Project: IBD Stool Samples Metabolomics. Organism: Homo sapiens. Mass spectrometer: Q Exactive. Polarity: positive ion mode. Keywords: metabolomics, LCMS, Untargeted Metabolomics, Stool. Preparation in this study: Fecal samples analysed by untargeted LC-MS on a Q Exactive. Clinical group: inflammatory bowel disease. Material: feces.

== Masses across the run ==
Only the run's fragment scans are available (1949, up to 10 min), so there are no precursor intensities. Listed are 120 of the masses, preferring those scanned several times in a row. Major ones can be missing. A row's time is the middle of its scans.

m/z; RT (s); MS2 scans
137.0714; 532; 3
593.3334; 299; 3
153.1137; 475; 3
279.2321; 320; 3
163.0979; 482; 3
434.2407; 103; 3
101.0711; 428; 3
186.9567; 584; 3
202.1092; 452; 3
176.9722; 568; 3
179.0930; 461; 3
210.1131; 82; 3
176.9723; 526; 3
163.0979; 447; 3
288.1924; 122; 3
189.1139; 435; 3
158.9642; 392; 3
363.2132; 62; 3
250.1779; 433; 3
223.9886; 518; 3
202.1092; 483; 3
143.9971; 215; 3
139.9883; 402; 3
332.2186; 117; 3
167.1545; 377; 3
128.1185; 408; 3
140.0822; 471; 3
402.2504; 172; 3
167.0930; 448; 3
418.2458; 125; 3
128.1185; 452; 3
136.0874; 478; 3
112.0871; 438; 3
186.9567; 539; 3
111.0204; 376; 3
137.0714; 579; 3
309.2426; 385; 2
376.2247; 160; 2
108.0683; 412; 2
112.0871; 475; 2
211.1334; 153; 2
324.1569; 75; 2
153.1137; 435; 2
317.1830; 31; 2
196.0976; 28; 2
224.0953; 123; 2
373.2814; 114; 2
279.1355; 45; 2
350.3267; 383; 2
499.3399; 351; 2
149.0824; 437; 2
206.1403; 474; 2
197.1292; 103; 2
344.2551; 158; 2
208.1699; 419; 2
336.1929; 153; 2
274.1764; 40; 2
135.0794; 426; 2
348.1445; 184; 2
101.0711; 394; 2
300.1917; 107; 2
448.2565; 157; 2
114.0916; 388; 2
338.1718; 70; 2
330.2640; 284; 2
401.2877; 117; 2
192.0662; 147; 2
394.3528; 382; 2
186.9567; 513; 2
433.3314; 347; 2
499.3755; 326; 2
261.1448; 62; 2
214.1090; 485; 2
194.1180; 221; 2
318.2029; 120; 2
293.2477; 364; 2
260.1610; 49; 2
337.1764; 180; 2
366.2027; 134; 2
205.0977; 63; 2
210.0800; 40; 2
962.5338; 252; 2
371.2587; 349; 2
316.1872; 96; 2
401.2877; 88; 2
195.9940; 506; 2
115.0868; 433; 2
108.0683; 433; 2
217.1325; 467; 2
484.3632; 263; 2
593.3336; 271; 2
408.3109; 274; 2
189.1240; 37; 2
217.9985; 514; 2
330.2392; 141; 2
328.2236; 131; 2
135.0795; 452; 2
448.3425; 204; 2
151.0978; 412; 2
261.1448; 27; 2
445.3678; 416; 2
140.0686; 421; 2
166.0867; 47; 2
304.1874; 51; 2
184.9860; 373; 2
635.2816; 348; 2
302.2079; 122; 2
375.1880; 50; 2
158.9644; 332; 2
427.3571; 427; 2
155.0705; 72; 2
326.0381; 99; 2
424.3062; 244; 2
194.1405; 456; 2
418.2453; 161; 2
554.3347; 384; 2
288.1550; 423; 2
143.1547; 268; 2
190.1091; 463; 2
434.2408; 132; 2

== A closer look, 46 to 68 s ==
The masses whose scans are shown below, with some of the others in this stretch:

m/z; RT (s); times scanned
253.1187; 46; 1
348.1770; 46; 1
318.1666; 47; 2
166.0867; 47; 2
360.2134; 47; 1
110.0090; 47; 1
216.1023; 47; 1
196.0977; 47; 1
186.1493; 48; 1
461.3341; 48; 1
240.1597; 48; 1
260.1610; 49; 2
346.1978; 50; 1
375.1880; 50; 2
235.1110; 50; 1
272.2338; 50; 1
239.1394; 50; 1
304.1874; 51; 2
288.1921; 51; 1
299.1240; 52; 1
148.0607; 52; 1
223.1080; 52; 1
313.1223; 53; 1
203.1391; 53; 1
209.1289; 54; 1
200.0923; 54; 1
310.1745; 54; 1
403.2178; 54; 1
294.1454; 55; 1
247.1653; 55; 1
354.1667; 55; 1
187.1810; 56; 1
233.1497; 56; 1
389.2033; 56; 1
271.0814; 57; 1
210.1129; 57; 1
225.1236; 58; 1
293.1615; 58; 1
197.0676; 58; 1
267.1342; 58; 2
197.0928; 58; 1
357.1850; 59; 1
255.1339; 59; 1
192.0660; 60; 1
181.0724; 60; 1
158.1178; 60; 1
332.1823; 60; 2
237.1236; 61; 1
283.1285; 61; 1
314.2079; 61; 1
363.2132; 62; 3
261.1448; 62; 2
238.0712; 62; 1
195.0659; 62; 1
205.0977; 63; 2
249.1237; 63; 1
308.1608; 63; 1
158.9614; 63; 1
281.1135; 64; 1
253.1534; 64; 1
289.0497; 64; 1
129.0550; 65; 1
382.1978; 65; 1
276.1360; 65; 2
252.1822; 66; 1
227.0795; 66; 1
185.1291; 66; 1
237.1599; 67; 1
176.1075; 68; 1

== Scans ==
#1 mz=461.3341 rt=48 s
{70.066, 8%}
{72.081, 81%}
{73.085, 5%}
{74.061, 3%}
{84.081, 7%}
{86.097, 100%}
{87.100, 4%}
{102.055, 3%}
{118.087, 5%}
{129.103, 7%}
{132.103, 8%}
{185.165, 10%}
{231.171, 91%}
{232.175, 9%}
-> Ion formula C22H45N4O6+; adduct and structure open. Class: Carboxylic acids and derivatives.
Fragment ions: 231.171 = C11H23N2O3+; 185.165 = C10H21N2O+; 132.103 = C6H14NO2+; 129.103 = C6H13N2O+; 118.087 = C5H12NO2+; 86.097 = C5H12N+; 84.081 = C5H10N+; 72.081 = C4H10N+; 70.066 = C4H8N+

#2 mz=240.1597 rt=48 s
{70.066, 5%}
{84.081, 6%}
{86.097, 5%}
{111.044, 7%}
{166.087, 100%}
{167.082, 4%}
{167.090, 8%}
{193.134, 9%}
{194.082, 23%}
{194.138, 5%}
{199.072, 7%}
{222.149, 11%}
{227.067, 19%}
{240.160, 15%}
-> Neutral losses: H2O to 222.149. Formula candidates: C13H22NO3+ 0.70. If C13H22NO3+: assigned product ions: 222.149 C13H20NO2+, 166.087 C9H12NO2+, 111.044 C6H7O2+, 86.097 C5H12N+, 84.081 C5H10N+, 70.066 C4H8N+. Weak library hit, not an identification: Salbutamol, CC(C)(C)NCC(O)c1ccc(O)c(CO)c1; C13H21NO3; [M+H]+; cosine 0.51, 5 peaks.

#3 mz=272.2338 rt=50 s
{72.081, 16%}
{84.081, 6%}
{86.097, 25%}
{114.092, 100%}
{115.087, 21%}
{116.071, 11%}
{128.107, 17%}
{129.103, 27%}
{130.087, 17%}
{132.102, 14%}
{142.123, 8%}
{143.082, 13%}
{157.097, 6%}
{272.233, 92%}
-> Best ion formula, uncertain: C14H30N3O2+.
Fragment ions: 272.233 = precursor; 157.097 = C7H13N2O2+; 143.082 = C6H11N2O2+; 142.123 = C8H16NO+; 132.102 = C6H14NO2+; 130.087 = C6H12NO2+; 129.103 = C6H13N2O+; 128.107 = C7H14NO+; 116.071 = C5H10NO2+; 115.087 = C5H11N2O+; 114.092 = C6H12NO+; 86.097 = C5H12N+; 84.081 = C5H10N+; 72.081 = C4H10N+

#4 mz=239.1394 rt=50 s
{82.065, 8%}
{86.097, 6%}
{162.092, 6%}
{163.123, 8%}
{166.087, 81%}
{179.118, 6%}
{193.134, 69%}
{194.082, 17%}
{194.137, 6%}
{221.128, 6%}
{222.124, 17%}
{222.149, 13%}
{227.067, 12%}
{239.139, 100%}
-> Ion formula C12H19N2O3+; adduct and structure open.
Fragment ions: 239.139 = precursor; 221.128 = C12H17N2O2+ (loss of H2O); 194.082 = C10H12NO3+ (loss of C2H7N); 193.134 = C11H17N2O+ (loss of CH2O2); 179.118 = C10H15N2O+ (loss of C2H4O2); 166.087 = C9H12NO2+ (loss of C3H7NO); 163.123 = C10H15N2+ (loss of C2H4O3); 162.092 = C10H12NO+ (loss of C2H7NO2); 86.097 = C5H12N+; 82.065 = C5H8N+

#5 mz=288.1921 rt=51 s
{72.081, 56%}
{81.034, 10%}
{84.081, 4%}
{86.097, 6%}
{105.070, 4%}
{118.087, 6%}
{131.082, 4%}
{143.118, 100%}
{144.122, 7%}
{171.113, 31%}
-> Tentatively Ala-Val-Val, CC(N)C(=O)NC(C(=O)NC(C(=O)O)C(C)C)C(C)C or a related isomer (C13H25N3O4, [M+H]+).
Fragment ions: 171.113 = C8H15N2O2+; 143.118 = C7H15N2O+; 118.087 = C5H12NO2+; 86.097 = C5H12N+; 84.081 = C5H10N+; 81.034 = C5H5O+; 72.081 = C4H10N+

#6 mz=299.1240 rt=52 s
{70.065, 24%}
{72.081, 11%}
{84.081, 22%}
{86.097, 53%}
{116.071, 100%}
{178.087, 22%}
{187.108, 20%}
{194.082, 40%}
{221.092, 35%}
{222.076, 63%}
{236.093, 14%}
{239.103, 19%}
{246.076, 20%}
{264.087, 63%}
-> Best ion formula, uncertain: C13H19N2O6+.
Structure candidates for C13H15NO6 [M+NH4]+, most likely first: 0.16 O=C(O)CCc1cc(O)c2n(c1=O)C(C(=O)O)CCC2; 0.84 other
Fragment ions: 264.087 = C13H14NO5+ (loss of H2O + NH3); 246.076 = C13H12NO4+ (loss of 2 H2O + NH3); 239.103 = C11H15N2O4+ (loss of C2H4O2); 236.093 = C12H14NO4+ (loss of CH5NO2); 222.076 = C11H12NO4+ (loss of C2H7NO2); 221.092 = C11H13N2O3+ (loss of C2H6O3); 194.082 = C10H12NO3+; 187.108 = C8H15N2O3+; 178.087 = C10H12NO2+; 116.071 = C5H10NO2+; 86.097 = C5H12N+; 84.081 = C5H10N+; 72.081 = C4H10N+; 70.065 = C4H8N+

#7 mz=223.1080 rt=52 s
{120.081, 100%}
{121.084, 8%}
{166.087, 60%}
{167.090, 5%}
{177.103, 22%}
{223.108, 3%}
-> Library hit: Glycyl-L-phenylalanine; C11H14N2O3; [M+H]+; NCC(=O)NC(Cc1ccccc1)C(=O)O. Belongs to Organic acids and derivatives / Carboxylic acids and derivatives.
Fragment ions: 223.108 = precursor; 177.103 = C10H13N2O+ (loss of CH2O2); 166.087 = C9H12NO2+ (loss of C2H3NO); 120.081 = C8H10N+ phenylalanine immonium

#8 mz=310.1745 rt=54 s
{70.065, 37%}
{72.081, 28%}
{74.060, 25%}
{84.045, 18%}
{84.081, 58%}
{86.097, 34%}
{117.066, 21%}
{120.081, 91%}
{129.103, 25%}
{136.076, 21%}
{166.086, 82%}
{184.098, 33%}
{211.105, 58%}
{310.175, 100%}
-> Elutes with scan 5, and the two masses fit one molecule, C13H25N3O4, as [M+H]+ there and [M+Na]+ here. That would make the ion C13H25N3NaO4+.
Fragment ions: 310.175 = precursor; 211.105 = C8H16N2NaO3+ (loss of C5H9NO); 184.098 = C9H14NO3+; 166.086 = C9H12NO2+; 136.076 = C8H10NO+; 129.103 = C6H13N2O+; 120.081 = C8H10N+; 117.066 = C4H9N2O2+; 86.097 = C5H12N+; 84.081 = C5H10N+; 84.045 = C4H6NO+; 74.060 = C3H8NO+; 72.081 = C4H10N+; 70.065 = C4H8N+

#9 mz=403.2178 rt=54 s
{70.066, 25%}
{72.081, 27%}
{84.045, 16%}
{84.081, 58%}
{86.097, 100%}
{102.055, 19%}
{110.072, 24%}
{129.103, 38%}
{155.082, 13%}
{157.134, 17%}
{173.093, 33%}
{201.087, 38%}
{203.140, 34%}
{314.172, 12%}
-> Ion C17H31N4O7+, likely [M+H]+ of C17H30N4O7; structure open. Class: Polypeptides.
Fragment ions: 314.172 = C14H24N3O5+ (loss of C3H7NO2); 203.140 = C9H19N2O3+; 201.087 = C8H13N2O4+; 173.093 = C7H13N2O3+; 157.134 = C8H17N2O+; 155.082 = C7H11N2O2+; 129.103 = C6H13N2O+; 110.072 = C5H8N3+; 102.055 = C4H8NO2+; 86.097 = C5H12N+; 84.081 = C5H10N+; 84.045 = C4H6NO+; 72.081 = C4H10N+; 70.066 = C4H8N+

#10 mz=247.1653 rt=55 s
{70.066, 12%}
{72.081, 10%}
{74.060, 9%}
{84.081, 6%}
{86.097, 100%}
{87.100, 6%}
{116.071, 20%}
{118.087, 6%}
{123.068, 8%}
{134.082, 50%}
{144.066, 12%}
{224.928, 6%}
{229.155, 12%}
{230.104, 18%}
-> Ion formula C11H23N2O4+; adduct and structure open. Class: Carboxylic acids and derivatives.
Fragment ions: 229.155 = C11H21N2O3+ (loss of H2O); 144.066 = C6H10NO3+; 134.082 = C5H12NO3+; 118.087 = C5H12NO2+; 116.071 = C5H10NO2+; 86.097 = C5H12N+; 84.081 = C5H10N+; 74.060 = C3H8NO+; 72.081 = C4H10N+; 70.066 = C4H8N+

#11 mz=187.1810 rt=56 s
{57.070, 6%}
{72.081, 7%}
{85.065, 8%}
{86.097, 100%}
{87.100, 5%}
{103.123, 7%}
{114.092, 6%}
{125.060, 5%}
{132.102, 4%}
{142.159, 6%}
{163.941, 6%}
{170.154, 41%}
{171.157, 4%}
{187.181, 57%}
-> Ion C10H23N2O+, likely [M+H]+ of C10H22N2O; structure open.
Structure candidates for C10H22N2O [M+H]+, most likely first: 0.06 C5:0 Cadaverine, CCCCC(=O)NCCCCCN (in silico); 0.05 N-(5-aminopentyl)-3-methylbutanamide, CC(C)CC(=O)NCCCCCN (in silico); 0.89 other
Fragment ions: 187.181 = precursor; 170.154 = C10H20NO+ (loss of NH3); 142.159 = C9H20N+ (loss of CH3NO); 114.092 = C6H12NO+ (loss of C4H11N); 103.123 = C5H15N2+ (loss of C5H8O); 86.097 = C5H12N+; 85.065 = C5H9O+; 72.081 = C4H10N+; 57.070 = C4H9+

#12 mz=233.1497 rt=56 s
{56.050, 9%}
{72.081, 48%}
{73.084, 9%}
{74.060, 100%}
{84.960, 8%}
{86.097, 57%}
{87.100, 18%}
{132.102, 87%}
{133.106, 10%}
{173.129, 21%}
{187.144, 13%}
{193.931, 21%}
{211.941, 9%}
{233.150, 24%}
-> Ion formula C10H21N2O4+; adduct and structure open. Class: Carboxylic acids and derivatives.
Fragment ions: 233.150 = precursor; 187.144 = C9H19N2O2+ (loss of CH2O2); 173.129 = C8H17N2O2+ (loss of C2H4O2); 132.102 = C6H14NO2+; 86.097 = C5H12N+; 74.060 = C3H8NO+; 72.081 = C4H10N+; 56.050 = C3H6N+

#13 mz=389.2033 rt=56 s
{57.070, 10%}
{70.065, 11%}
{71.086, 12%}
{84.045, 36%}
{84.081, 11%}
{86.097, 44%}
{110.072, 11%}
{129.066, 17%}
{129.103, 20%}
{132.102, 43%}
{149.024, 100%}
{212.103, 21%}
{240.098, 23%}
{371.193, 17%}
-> Ion C16H29N4O7+, likely [M+H]+ of C16H28N4O7; structure open.
Structure candidates for C16H28N4O7 [M+H]+, most likely first: 0.18 Glu-Gln-Leu, CC(C)CC(NC(=O)C(CCC(N)=O)NC(=O)C(N)CCC(=O)O)C(=O)O; 0.06 Gln-Glu-Leu, CC(C)CC(NC(=O)C(CCC(=O)O)NC(=O)C(N)CCC(N)=O)C(=O)O; 0.04 Glu-Gln-Ile, CCC(C)C(NC(=O)C(CCC(N)=O)NC(=O)C(N)CCC(=O)O)C(=O)O; 0.72 other
Fragment ions: 371.193 = C16H27N4O6+ (loss of H2O); 240.098 = C10H14N3O4+; 212.103 = C9H14N3O3+; 149.024 = C8H5O3+; 132.102 = C6H14NO2+; 129.103 = C6H13N2O+; 129.066 = C5H9N2O2+; 110.072 = C5H8N3+; 86.097 = C5H12N+; 84.081 = C5H10N+; 84.045 = C4H6NO+; 71.086 = C5H11+; 70.065 = C4H8N+; 57.070 = C4H9+

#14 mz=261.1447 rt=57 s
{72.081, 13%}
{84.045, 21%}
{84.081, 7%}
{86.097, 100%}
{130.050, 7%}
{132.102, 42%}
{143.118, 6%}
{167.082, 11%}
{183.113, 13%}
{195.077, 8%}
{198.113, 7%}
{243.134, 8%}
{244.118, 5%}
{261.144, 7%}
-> Tentative: gamma-Glutamylleucine (C11H20N2O5, [M+H]+), CC(C)CC(NC(=O)CCC(N)C(=O)O)C(=O)O, or a close isomer. Class: Organic acids and derivatives / Carboxylic acids and derivatives.
Fragment ions: 261.144 = precursor; 244.118 = C11H18NO5+ (loss of NH3); 243.134 = C11H19N2O4+ (loss of H2O); 198.113 = C10H16NO3+ (loss of CH5NO2); 132.102 = C6H14NO2+; 130.050 = C5H8NO3+; 86.097 = C5H12N+; 84.045 = C4H6NO+

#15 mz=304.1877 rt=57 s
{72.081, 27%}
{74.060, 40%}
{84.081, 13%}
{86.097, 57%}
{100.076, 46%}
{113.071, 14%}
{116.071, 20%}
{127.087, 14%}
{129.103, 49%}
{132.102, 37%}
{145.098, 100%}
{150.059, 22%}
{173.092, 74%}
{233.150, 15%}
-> Ion C13H26N3O5+, likely [M+H]+ of C13H25N3O5; structure open.
Structure candidates for C13H25N3O5 [M+H]+, most likely first: 0.09 Thr-Ala-Ile, CCC(C)C(NC(=O)C(C)NC(=O)C(N)C(C)O)C(=O)O; 0.05 Thr-Ala-Leu, CC(C)CC(NC(=O)C(C)NC(=O)C(N)C(C)O)C(=O)O; 0.03 Ala-Thr-Ile, CCC(C)C(NC(=O)C(NC(=O)C(C)N)C(C)O)C(=O)O; 0.83 other
Fragment ions: 233.150 = C10H21N2O4+ (loss of C3H5NO); 173.092 = C7H13N2O3+; 145.098 = C6H13N2O2+; 132.102 = C6H14NO2+; 129.103 = C6H13N2O+; 127.087 = C6H11N2O+; 116.071 = C5H10NO2+; 113.071 = C5H9N2O+; 100.076 = C5H10NO+; 86.097 = C5H12N+; 84.081 = C5H10N+; 74.060 = C3H8NO+; 72.081 = C4H10N+

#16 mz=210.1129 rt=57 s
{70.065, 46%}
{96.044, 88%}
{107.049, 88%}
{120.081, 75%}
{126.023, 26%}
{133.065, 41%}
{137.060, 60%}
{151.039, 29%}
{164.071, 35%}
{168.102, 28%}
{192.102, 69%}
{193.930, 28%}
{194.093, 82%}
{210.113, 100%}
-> Ion C11H16NO3+, likely [M+H]+ of C11H15NO3; structure open.
Fragment ions: 210.113 = precursor; 192.102 = C11H14NO2+ (loss of H2O); 168.102 = C9H14NO2+ (loss of C2H2O); 164.071 = C9H10NO2+ (loss of C2H6O); 151.039 = C8H7O3+ (loss of C3H9N); 137.060 = C8H9O2+ (loss of C3H7NO); 133.065 = C9H9O+ (loss of C2H7NO2); 120.081 = C8H10N+ (loss of C3H6O3); 107.049 = C7H7O+; 96.044 = C5H6NO+; 70.065 = C4H8N+

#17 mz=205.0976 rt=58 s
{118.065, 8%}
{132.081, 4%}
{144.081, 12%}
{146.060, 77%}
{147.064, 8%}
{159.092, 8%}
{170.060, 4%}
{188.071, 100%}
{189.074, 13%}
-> Putatively Tryptophan (C11H12N2O2, [M+H]+): NC(Cc1c[nH]c2ccccc12)C(=O)O The spectrum does not separate it from O=C(O)CNCc1c[nH]c2ccccc12. Belongs to Organoheterocyclic compounds > Indoles and derivatives.
Fragment ions: 188.071 = C11H10NO2+ (loss of NH3); 170.060 = C11H8NO+ (loss of H2O + NH3); 159.092 = C10H11N2+ (loss of CH2O2); 146.060 = C9H8NO+ (loss of C2H5NO); 144.081 = C10H10N+ (loss of CH3NO2); 132.081 = C9H10N+ (loss of C2H3NO2); 118.065 = C8H8N+ (loss of C3H5NO2)

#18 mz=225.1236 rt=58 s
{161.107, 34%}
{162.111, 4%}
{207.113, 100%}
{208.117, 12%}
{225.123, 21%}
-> Ion formula C11H17N2O3+; adduct and structure open.
Fragment ions: 225.123 = precursor; 207.113 = C11H15N2O2+ (loss of H2O); 161.107 = C10H13N2+ (loss of CH2O2 + H2O)

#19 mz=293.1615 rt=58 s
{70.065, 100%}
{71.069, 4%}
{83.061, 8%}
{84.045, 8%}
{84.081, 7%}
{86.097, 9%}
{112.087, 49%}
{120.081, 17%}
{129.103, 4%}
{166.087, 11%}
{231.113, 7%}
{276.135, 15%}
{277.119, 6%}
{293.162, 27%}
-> Best ion formula, uncertain: C14H21N4O3+.
Fragment ions: 293.162 = precursor; 276.135 = C14H18N3O3+ (loss of NH3); 231.113 = C13H15N2O2+ (loss of CH6N2O); 166.087 = C9H12NO2+; 120.081 = C8H10N+; 112.087 = C5H10N3+; 86.097 = C5H12N+; 84.081 = C5H10N+; 84.045 = C4H6NO+; 83.061 = C4H7N2+; 70.065 = C4H8N+

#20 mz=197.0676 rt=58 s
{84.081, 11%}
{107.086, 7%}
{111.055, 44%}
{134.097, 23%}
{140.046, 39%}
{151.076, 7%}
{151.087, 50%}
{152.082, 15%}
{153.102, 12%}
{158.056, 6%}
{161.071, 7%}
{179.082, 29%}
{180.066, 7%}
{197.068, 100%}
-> Ion formula C7H9N4O3+; adduct and structure open. This scan alone may not settle the call.

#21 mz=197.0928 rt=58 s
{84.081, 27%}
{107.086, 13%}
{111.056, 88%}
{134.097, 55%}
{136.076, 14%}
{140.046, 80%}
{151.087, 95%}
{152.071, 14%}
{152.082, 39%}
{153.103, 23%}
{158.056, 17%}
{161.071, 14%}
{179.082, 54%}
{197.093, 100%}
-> Ion formula C9H13N2O3+; adduct and structure open.
Fragment ions: 197.093 = precursor; 179.082 = C9H11N2O2+ (loss of H2O); 161.071 = C9H9N2O+ (loss of 2 H2O); 153.103 = C8H13N2O+ (loss of CO2); 152.071 = C8H10NO2+ (loss of CH3NO); 151.087 = C8H11N2O+ (loss of CH2O2); 136.076 = C8H10NO+ (loss of CH3NO2); 111.056 = C5H7N2O+ (loss of C4H6O2); 107.086 = C8H11+ (loss of CH2N2O3); 84.081 = C5H10N+

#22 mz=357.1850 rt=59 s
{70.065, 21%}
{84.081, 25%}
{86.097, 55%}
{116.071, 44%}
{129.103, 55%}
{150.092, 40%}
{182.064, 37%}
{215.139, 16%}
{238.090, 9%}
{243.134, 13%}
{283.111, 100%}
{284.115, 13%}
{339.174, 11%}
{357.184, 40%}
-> Ion C17H29N2O4S+, likely [M+H]+ of C17H28N2O4S; structure open.
Fragment ions: 357.184 = precursor; 339.174 = C17H27N2O3S+ (loss of H2O); 283.111 = C13H19N2O3S+ (loss of C4H10O); 243.134 = C11H19N2O4+; 238.090 = C12H16NO2S+; 215.139 = C10H19N2O3+; 182.064 = C9H12NOS+; 150.092 = C9H12NO+; 129.103 = C6H13N2O+; 116.071 = C5H10NO2+; 86.097 = C5H12N+; 84.081 = C5H10N+; 70.065 = C4H8N+

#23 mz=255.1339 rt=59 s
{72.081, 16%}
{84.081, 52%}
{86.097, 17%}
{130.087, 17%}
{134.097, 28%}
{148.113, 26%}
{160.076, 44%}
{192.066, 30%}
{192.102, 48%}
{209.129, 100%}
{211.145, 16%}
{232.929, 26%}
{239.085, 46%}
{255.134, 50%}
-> Ion C12H19N2O4+, likely [M+H]+ of C12H18N2O4; structure open. Class: Carboxylic acids and derivatives.
Fragment ions: 255.134 = precursor; 211.145 = C11H19N2O2+ (loss of CO2); 209.129 = C11H17N2O2+ (loss of CH2O2); 192.102 = C11H14NO2+ (loss of CH5NO2); 192.066 = C10H10NO3+; 160.076 = C10H10NO+; 148.113 = C10H14N+; 134.097 = C9H12N+; 130.087 = C6H12NO2+; 86.097 = C5H12N+; 84.081 = C5H10N+; 72.081 = C4H10N+

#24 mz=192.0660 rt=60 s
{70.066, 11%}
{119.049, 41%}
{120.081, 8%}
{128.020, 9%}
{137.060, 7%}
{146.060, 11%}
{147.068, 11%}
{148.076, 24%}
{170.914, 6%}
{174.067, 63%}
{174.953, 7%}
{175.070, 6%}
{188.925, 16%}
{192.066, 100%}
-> Best ion formula, uncertain: C10H10NO3+. Possibly formed in the source.

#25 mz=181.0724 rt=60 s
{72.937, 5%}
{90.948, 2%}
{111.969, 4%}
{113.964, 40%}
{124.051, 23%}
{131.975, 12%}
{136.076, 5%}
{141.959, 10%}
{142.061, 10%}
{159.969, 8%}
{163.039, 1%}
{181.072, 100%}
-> Ion formula C7H9N4O2+; adduct and structure open.

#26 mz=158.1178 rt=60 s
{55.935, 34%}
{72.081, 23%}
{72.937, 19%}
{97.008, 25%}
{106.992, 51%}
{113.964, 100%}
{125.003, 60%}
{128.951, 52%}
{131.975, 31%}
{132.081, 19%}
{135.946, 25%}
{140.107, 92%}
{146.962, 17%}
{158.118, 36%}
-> Ion formula C8H16NO2+; adduct and structure open. Much of the strong signal is not assigned to this ion.

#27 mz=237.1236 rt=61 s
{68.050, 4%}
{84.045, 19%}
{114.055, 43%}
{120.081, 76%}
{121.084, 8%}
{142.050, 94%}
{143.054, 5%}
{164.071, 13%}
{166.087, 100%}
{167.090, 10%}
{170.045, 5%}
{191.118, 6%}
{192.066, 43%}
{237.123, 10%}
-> Tentatively Ala-phe, CC(N)C(=O)NC(Cc1ccccc1)C(=O)O or a related isomer (C12H16N2O3, [M+H]+). Class: Carboxylic acids and derivatives.
Structure candidates for C12H16N2O3 [M+H]+, most likely first: 0.10 Ala-phe, CC(N)C(=O)NC(Cc1ccccc1)C(=O)O; 0.90 other
Fragment ions: 237.123 = precursor; 192.066 = C10H10NO3+ (loss of C2H7N); 191.118 = C11H15N2O+ (loss of CH2O2); 166.087 = C9H12NO2+ (loss of C3H5NO); 164.071 = C9H10NO2+ (loss of C3H7NO); 142.050 = C6H8NO3+ (loss of C6H9N); 120.081 = C8H10N+; 114.055 = C5H8NO2+; 84.045 = C4H6NO+

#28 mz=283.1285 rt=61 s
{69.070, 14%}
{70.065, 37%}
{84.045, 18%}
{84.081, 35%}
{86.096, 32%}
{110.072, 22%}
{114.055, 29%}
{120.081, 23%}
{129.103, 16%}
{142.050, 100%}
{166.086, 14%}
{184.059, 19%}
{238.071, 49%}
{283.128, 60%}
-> Ion C13H19N2O5+, likely [M+NH4]+ of C13H15NO5; structure open. This scan alone may not settle the call.
Fragment ions: 283.128 = precursor; 238.071 = C11H12NO5+ (loss of C2H7N); 166.086 = C9H12NO2+; 142.050 = C6H8NO3+; 129.103 = C6H13N2O+; 120.081 = C8H10N+; 114.055 = C5H8NO2+; 86.096 = C5H12N+; 84.081 = C5H10N+; 84.045 = C4H6NO+; 70.065 = C4H8N+; 69.070 = C5H9+

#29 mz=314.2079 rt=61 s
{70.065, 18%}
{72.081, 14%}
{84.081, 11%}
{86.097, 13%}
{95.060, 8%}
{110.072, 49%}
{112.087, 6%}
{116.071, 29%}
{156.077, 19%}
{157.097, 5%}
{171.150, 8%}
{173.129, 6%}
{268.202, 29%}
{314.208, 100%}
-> Ion formula C15H28N3O4+; adduct and structure open. Class: Carboxylic acids and derivatives.
Fragment ions: 314.208 = precursor; 268.202 = C14H26N3O2+ (loss of CH2O2); 173.129 = C8H17N2O2+; 171.150 = C9H19N2O+; 157.097 = C7H13N2O2+; 156.077 = C6H10N3O2+; 116.071 = C5H10NO2+; 112.087 = C5H10N3+; 110.072 = C5H8N3+; 95.060 = C5H7N2+; 86.097 = C5H12N+; 84.081 = C5H10N+; 72.081 = C4H10N+; 70.065 = C4H8N+

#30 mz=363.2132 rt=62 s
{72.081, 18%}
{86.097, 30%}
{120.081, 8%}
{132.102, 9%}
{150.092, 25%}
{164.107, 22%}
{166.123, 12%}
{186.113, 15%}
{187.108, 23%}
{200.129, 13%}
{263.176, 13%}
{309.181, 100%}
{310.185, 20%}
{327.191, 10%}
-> Ion C16H31N2O7+, likely [M+H]+ of C16H30N2O7; structure open.
Fragment ions: 327.191 = C16H27N2O5+ (loss of 2 H2O); 309.181 = C16H25N2O4+ (loss of 3 H2O); 263.176 = C15H23N2O2+; 200.129 = C10H18NO3+; 187.108 = C8H15N2O3+; 186.113 = C9H16NO3+; 166.123 = C10H16NO+; 164.107 = C10H14NO+; 150.092 = C9H12NO+; 132.102 = C6H14NO2+; 120.081 = C8H10N+; 86.097 = C5H12N+; 72.081 = C4H10N+

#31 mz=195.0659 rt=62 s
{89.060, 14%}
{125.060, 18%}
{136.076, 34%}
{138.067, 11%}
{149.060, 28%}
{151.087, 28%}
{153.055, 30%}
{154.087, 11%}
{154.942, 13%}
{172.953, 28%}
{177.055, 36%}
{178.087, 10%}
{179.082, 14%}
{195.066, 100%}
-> Neutral losses: H2O to 177.055, C2H2O to 153.055, CH2O2 to 149.060. By mass alone: 153.055 C8H9O3+, 138.067 C6H8N3O+, 125.060 C7H9O2+, 89.060 C4H9O2+. No confident formula. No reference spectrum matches.

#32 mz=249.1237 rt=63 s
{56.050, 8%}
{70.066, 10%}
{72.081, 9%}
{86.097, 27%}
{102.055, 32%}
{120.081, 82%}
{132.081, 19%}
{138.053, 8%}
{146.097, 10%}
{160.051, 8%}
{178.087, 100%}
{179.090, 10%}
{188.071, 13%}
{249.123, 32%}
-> Ion C13H17N2O3+, likely [M+H]+ of C13H16N2O3; structure open. Class: Carboxylic acids and derivatives.
Fragment ions: 249.123 = precursor; 188.071 = C11H10NO2+ (loss of C2H7NO); 178.087 = C10H12NO2+ (loss of C3H5NO); 146.097 = C10H12N+; 132.081 = C9H10N+; 120.081 = C8H10N+; 102.055 = C4H8NO2+; 86.097 = C5H12N+; 72.081 = C4H10N+; 70.066 = C4H8N+; 56.050 = C3H6N+

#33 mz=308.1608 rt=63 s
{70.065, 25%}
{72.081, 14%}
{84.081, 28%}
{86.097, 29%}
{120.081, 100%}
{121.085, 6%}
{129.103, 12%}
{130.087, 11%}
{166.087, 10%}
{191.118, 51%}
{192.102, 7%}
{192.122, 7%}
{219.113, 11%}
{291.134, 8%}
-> Tentatively H-Ala-Phe-Ala-OH, CC(N)C(=O)NC(Cc1ccccc1)C(=O)NC(C)C(=O)O or a related isomer (C15H21N3O4, [M+H]+).
Structure candidates for C15H21N3O4 [M+H]+, most likely first: 0.11 H-Ala-Phe-Ala-OH, CC(N)C(=O)NC(Cc1ccccc1)C(=O)NC(C)C(=O)O; 0.89 other
Fragment ions: 291.134 = C15H19N2O4+ (loss of NH3); 219.113 = C12H15N2O2+ (loss of C3H7NO2); 192.102 = C11H14NO2+; 191.118 = C11H15N2O+; 166.087 = C9H12NO2+; 130.087 = C6H12NO2+; 129.103 = C6H13N2O+; 120.081 = C8H10N+; 86.097 = C5H12N+; 84.081 = C5H10N+; 72.081 = C4H10N+; 70.065 = C4H8N+

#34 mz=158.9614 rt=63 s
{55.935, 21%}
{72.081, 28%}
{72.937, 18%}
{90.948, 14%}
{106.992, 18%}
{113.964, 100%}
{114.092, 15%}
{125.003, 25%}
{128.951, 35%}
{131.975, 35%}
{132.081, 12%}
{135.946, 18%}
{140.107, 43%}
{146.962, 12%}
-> Likely salt cluster ion.

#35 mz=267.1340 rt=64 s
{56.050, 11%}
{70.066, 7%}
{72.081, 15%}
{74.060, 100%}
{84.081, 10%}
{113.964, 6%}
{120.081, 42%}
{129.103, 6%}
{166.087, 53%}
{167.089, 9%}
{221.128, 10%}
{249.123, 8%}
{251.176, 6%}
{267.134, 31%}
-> Formula C13H18N2O4, ion [M+H]+. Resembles H-Thr-Phe-OH (CC(O)C(N)C(=O)NC(Cc1ccccc1)C(=O)O) but not peak for peak; possibly an isomer. (Carboxylic acids and derivatives).
Fragment ions: 267.134 = precursor; 249.123 = C13H17N2O3+ (loss of H2O); 221.128 = C12H17N2O2+ (loss of CH2O2); 166.087 = C9H12NO2+; 129.103 = C6H13N2O+; 120.081 = C8H10N+; 84.081 = C5H10N+; 74.060 = C3H8NO+; 72.081 = C4H10N+; 70.066 = C4H8N+; 56.050 = C3H6N+

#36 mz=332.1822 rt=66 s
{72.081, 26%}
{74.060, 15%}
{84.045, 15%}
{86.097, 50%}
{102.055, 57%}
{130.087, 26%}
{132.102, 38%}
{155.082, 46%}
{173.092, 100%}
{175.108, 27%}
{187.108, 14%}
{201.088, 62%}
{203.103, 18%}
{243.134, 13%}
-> Ion C14H26N3O6+, likely [M+H]+ of C14H25N3O6; structure open.
Fragment ions: 243.134 = C11H19N2O4+ (loss of C3H7NO2); 203.103 = C8H15N2O4+; 201.088 = C8H13N2O4+; 187.108 = C8H15N2O3+; 175.108 = C7H15N2O3+; 173.092 = C7H13N2O3+; 155.082 = C7H11N2O2+; 132.102 = C6H14NO2+; 130.087 = C6H12NO2+; 102.055 = C4H8NO2+; 86.097 = C5H12N+; 84.045 = C4H6NO+; 74.060 = C3H8NO+; 72.081 = C4H10N+

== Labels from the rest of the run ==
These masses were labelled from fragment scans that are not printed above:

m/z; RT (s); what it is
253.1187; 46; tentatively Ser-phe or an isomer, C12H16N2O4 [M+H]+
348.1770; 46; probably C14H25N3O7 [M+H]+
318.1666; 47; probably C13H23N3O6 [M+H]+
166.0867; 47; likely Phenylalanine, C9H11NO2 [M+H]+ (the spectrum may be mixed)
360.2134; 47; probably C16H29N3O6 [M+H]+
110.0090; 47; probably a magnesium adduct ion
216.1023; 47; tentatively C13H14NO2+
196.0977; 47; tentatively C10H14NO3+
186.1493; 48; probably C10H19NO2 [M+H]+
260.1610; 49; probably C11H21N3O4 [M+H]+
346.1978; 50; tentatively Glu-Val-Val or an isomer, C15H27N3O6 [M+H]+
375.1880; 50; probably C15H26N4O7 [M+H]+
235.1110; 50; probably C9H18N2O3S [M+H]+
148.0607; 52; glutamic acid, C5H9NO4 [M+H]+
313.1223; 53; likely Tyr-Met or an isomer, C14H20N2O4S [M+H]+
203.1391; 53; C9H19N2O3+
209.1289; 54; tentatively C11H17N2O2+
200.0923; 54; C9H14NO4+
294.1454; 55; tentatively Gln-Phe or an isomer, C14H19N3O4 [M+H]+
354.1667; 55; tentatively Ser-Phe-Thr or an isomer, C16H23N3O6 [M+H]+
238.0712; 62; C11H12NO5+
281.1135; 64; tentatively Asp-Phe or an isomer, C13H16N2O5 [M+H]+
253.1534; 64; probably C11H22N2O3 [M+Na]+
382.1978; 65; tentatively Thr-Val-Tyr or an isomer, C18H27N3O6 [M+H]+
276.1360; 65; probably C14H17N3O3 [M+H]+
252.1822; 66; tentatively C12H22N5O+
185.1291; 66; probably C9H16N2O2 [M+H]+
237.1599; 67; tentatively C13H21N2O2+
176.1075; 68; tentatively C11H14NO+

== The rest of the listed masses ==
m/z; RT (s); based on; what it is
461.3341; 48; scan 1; C22H45N4O6+
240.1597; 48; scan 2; not assigned
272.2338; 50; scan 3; tentatively C14H30N3O2+
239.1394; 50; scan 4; C12H19N2O3+
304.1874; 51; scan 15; probably C13H25N3O5 [M+H]+
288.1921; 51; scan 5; tentatively Ala-Val-Val or an isomer, C13H25N3O4 [M+H]+
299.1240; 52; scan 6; tentatively C13H19N2O6+
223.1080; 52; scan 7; putatively Glycyl-L-phenylalanine, C11H14N2O3 [M+H]+
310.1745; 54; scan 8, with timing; probably [M+Na]+ of the molecule that gives 288.1921 (tentatively Ala-Val-Val or an isomer)
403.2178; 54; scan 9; probably C17H30N4O7 [M+H]+
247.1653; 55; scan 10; C11H23N2O4+
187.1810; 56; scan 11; probably C10H22N2O [M+H]+
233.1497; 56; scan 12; C10H21N2O4+
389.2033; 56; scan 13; probably C16H28N4O7 [M+H]+
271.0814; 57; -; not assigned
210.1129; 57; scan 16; probably C11H15NO3 [M+H]+
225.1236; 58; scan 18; C11H17N2O3+
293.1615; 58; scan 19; tentatively C14H21N4O3+
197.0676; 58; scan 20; probably C7H9N4O3+
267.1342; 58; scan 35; tentatively H-Thr-Phe-OH or an isomer, C13H18N2O4 [M+H]+
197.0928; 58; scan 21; C9H13N2O3+
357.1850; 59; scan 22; probably C17H28N2O4S [M+H]+
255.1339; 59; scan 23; probably C12H18N2O4 [M+H]+
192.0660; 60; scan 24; tentatively C10H10NO3+
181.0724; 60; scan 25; probably C7H9N4O2+
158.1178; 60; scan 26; probably C8H16NO2+ (the spectrum may be mixed)
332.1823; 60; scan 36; probably C14H25N3O6 [M+H]+
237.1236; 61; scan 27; tentatively Ala-phe or an isomer, C12H16N2O3 [M+H]+
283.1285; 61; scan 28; probably C13H15NO5 [M+NH4]+
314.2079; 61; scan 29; C15H28N3O4+
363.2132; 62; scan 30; probably C16H30N2O7 [M+H]+
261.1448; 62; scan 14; tentatively gamma-Glutamylleucine or an isomer, C11H20N2O5 [M+H]+
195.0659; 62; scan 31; not assigned
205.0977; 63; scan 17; putatively Tryptophan or an isomer, C11H12N2O2 [M+H]+
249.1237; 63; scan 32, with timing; probably [M+H-H2O]+ of the molecule that gives 267.1342 (tentatively H-Thr-Phe-OH or an isomer)
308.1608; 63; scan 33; tentatively H-Ala-Phe-Ala-OH or an isomer, C15H21N3O4 [M+H]+
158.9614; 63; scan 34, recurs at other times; probably a salt cluster ion (perhaps background, or a peak's tail)
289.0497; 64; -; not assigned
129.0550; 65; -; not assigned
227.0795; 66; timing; probably [M+Na]+ of the molecule that gives 205.0977 (putatively Tryptophan or an isomer)

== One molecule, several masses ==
- At 51 s, 2 masses probably come from one molecule, tentatively Ala-Val-Val or an isomer (C13H25N3O4): 288.1921 [M+H]+ and 310.1745 [M+Na]+.
- At 58 s, 2 masses probably come from one molecule, tentatively H-Thr-Phe-OH or an isomer (C13H18N2O4): 267.1342 [M+H]+ and 249.1237 [M+H-H2O]+.
- At 63 s, 2 masses probably come from one molecule, putatively Tryptophan or an isomer (C11H12N2O2): 205.0977 [M+H]+ and 227.0795 [M+Na]+.